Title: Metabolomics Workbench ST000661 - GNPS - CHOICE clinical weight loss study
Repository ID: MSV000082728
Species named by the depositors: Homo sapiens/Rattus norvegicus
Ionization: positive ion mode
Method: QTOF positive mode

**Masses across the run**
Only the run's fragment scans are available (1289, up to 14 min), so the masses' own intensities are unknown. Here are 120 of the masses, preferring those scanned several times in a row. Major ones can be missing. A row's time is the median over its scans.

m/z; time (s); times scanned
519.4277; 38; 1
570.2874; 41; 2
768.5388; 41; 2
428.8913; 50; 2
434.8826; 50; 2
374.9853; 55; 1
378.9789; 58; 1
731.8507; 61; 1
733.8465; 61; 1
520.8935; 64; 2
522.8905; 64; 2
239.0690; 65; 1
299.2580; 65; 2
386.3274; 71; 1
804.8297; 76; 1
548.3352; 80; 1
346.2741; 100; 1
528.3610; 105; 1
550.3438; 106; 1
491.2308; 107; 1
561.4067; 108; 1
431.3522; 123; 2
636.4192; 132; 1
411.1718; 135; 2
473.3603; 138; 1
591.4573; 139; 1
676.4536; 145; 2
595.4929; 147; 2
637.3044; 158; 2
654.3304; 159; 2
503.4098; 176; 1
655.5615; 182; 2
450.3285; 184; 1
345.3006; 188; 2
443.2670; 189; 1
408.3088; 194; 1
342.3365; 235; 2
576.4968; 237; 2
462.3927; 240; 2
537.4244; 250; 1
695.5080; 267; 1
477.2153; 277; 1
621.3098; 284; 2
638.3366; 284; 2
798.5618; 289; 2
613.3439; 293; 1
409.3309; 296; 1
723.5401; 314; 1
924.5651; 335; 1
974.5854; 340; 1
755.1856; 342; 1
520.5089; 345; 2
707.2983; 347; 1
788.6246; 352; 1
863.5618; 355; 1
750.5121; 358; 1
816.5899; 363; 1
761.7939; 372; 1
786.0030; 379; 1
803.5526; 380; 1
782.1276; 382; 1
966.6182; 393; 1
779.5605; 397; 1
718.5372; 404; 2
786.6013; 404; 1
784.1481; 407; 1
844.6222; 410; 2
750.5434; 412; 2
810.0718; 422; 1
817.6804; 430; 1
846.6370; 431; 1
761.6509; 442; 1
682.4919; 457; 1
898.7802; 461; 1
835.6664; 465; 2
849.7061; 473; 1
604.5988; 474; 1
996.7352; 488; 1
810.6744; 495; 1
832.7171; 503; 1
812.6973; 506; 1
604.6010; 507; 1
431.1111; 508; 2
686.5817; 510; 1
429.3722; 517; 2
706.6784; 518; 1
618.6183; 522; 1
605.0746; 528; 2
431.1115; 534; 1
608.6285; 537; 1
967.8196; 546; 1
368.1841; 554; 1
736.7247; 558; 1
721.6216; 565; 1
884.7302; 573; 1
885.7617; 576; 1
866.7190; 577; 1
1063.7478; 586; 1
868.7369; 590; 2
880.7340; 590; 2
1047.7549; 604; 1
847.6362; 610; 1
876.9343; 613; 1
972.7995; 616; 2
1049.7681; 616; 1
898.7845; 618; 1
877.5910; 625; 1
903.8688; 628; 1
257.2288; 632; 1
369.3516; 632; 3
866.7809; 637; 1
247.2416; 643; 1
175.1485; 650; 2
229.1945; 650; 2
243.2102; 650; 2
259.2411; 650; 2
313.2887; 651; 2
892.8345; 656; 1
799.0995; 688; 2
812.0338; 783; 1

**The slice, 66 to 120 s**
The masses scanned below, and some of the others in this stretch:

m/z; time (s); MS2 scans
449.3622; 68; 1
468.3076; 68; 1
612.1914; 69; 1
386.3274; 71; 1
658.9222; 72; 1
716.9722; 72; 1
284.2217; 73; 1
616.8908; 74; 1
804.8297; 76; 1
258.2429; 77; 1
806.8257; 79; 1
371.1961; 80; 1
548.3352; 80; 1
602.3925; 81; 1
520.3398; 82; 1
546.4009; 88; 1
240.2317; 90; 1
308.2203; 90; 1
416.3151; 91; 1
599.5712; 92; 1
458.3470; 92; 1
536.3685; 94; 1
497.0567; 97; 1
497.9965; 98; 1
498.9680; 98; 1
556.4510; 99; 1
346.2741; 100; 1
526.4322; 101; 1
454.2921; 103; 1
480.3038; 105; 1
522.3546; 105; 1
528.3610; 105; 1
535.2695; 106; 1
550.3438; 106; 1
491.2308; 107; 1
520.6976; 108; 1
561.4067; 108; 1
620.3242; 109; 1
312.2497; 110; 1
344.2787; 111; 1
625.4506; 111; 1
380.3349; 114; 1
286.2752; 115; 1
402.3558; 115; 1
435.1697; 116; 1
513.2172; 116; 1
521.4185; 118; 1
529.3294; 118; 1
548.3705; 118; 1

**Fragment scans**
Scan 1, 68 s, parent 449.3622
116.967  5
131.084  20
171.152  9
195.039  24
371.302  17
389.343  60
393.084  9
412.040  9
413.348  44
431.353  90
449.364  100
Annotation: Best ion formula, uncertain: C28H49O4+. Confidence 0.84.
Fragment ions: 449.364: C28H49O4+ precursor | 431.353: C28H47O3+ (loss of H2O) | 389.343: C26H45O2+ (loss of C2H4O2)

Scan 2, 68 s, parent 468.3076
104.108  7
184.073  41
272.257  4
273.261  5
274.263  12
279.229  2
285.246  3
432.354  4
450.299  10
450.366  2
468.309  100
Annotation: Fragments are those of a lysophosphatidylcholine. Mass fits LPC 14:0, C22H46NO7P, as [M+H]+. Branching and the place of the chain on the backbone are not determined.
Fragment ions: 468.309: C22H47NO7P+ precursor | 450.299: C22H45NO6P+ (loss of H2O) | 184.073: C5H15NO4P+ | 104.108: C5H14NO+

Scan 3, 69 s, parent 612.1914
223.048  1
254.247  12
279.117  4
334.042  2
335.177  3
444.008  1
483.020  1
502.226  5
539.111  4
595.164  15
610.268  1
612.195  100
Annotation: No formula scored well. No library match.

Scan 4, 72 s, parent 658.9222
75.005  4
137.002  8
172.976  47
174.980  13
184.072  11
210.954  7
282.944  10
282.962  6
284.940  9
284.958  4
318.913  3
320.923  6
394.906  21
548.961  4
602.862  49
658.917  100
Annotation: Reads as inorganic or metal-containing ion. Confidence 0.65.

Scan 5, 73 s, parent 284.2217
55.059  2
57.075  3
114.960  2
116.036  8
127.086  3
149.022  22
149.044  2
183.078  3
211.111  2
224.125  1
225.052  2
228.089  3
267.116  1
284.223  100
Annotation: Best ion formula, uncertain: C16H30NO3+. This ion alone may not settle the call.

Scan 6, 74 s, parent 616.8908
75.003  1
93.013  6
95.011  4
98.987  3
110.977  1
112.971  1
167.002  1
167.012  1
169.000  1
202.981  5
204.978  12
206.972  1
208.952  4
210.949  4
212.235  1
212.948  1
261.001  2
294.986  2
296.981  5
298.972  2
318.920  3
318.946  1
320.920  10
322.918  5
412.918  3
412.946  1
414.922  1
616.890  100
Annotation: Reads as inorganic or metal-containing ion. Confidence 0.65.

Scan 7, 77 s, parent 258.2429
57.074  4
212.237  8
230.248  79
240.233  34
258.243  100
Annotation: Likely formula C15H31NO2 ([M+H]+, ion C15H32NO2+). Confidence 0.93.
Fragment ions: 258.243: C15H32NO2+ precursor | 240.233: C15H30NO+ (loss of H2O) | 230.248: C14H32NO+ (loss of CO) | 212.237: C14H30N+ (loss of CH2O2)

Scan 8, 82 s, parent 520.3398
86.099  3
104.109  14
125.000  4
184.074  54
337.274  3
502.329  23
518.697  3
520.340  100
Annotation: lysophosphatidylcholine; LPC 18:2; C26H50NO7P; [M+H]+.
Fragment ions: 520.340: C26H51NO7P+ precursor | 502.329: C26H49NO6P+ (loss of H2O) | 337.274: C21H37O3+ | 184.074: C5H15NO4P+ | 125.000: C2H6O4P+

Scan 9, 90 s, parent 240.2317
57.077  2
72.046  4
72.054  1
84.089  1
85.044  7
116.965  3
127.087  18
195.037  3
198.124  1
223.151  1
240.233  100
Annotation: Best ion formula, uncertain: C15H30NO+. This ion alone may not settle the call.

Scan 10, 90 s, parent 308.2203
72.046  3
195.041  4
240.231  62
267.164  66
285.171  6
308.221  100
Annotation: Best ion formula, uncertain: C16H31NNaO3+. This ion alone may not settle the call.

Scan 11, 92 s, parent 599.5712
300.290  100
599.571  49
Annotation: Best ion formula, uncertain: C36H75N2O4+. Confidence 0.76.
Fragment ions: 599.571: C36H75N2O4+ precursor | 300.290: C18H38NO2+

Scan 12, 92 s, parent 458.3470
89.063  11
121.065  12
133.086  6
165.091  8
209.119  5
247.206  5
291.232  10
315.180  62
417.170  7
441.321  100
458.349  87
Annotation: Likely formula C25H44O6 ([M+NH4]+, ion C25H48NO6+). Confidence 0.99. Class: Benzene and substituted derivatives.
Fragment ions: 458.349: C25H48NO6+ precursor | 441.321: C25H45O6+ (loss of NH3) | 315.180: C16H27O6+ | 247.206: C17H27O+ | 165.091: C10H13O2+ | 121.065: C8H9O+
Ranked candidates for C25H44O6 [M+NH4]+: 50% CCCCCCC(C)(C)c1ccc(OCCOCCOCCOCCOCCO)cc1 | 6% CCCCCCCCCc1ccc(OCCOCCOCCOCCOCCO)cc1 | 4% CCC(C)CCC(CC)c1ccc(OCCOCCOCCOCCOCCO)cc1 | 4% CCCCCC(C)(CC)c1ccc(OCCOCCOCCOCCOCCO)cc1 | 36% something else

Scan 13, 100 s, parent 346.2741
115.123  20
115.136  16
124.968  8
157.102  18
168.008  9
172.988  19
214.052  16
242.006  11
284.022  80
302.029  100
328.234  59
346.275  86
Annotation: Best ion formula, uncertain: C22H36NO2+.

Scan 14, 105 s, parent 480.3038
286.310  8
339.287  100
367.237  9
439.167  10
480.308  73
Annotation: Neutral losses: C2H8NO4P to 339.287. Candidate ion formulas, none certain: C23H43N3NaO6+ 0.11. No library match.

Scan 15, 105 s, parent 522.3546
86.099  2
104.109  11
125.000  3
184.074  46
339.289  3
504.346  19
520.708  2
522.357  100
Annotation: Fragments are those of a lysophosphatidylcholine. Mass fits LPC 18:1, C26H52NO7P, as [M+H]+. The chain is known only by its carbons and double bonds.
Fragment ions: 522.357: C26H53NO7P+ precursor | 504.346: C26H51NO6P+ (loss of H2O) | 339.289: C21H39O3+ | 184.074: C5H15NO4P+ | 125.000: C2H6O4P+

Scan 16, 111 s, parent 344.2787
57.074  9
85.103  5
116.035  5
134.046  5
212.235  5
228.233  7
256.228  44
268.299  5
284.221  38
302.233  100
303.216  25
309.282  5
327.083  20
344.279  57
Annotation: The ion is C19H38NO4+. Confidence 0.96.
Fragment ions: 344.279: C19H38NO4+ precursor | 302.233: C16H32NO4+ (loss of C3H6) | 256.228: C15H30NO2+ (loss of C4H8O2) | 228.233: C14H30NO+ | 134.046: C4H8NO4+ | 116.035: C4H6NO3+

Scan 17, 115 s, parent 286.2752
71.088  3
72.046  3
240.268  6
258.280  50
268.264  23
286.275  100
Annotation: Likely formula C17H35NO2 ([M+H]+, ion C17H36NO2+). Confidence 0.94.
Fragment ions: 286.275: C17H36NO2+ precursor | 268.264: C17H34NO+ (loss of H2O) | 258.280: C16H36NO+ (loss of CO)

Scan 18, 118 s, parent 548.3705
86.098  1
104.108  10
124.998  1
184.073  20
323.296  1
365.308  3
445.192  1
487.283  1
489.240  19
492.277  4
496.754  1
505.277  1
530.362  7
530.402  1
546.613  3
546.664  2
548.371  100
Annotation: Fragments are those of a lysophosphatidylcholine. Mass fits LPC 20:2, C28H54NO7P, as [M+H]+.
Fragment ions: 548.371: C28H55NO7P+ precursor | 530.362: C28H53NO6P+ (loss of H2O) | 323.296: C21H39O2+ | 184.073: C5H15NO4P+ | 86.098: C5H12N+

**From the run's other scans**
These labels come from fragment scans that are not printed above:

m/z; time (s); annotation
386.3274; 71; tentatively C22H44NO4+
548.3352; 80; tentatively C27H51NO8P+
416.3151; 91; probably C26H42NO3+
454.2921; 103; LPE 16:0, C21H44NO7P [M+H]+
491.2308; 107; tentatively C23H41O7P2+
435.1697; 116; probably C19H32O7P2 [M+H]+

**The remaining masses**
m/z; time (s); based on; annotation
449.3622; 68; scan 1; tentatively C28H49O4+
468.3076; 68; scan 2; LPC 14:0, C22H46NO7P [M+H]+
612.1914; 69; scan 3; no label
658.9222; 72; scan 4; probably an inorganic or metal-containing ion
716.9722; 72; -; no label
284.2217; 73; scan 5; tentatively C16H30NO3+
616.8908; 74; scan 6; probably an inorganic or metal-containing ion
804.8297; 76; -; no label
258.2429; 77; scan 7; probably C15H31NO2 [M+H]+
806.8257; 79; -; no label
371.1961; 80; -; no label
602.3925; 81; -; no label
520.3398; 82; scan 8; LPC 18:2, C26H50NO7P [M+H]+
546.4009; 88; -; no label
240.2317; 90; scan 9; tentatively C15H30NO+
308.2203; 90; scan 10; tentatively C16H31NNaO3+
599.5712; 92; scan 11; tentatively C36H75N2O4+
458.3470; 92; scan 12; probably C25H44O6 [M+NH4]+
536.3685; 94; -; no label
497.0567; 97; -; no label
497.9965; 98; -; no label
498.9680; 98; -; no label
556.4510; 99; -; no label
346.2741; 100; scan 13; tentatively C22H36NO2+
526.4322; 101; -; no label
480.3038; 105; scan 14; no label
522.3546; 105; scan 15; LPC 18:1, C26H52NO7P [M+H]+
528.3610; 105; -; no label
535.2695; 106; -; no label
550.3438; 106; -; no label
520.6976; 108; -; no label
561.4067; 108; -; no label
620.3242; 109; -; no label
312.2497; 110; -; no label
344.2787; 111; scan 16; C19H38NO4+
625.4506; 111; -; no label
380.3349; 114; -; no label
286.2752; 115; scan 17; probably C17H35NO2 [M+H]+
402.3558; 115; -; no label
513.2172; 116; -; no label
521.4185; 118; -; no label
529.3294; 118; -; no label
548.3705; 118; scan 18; LPC 20:2, C28H54NO7P [M+H]+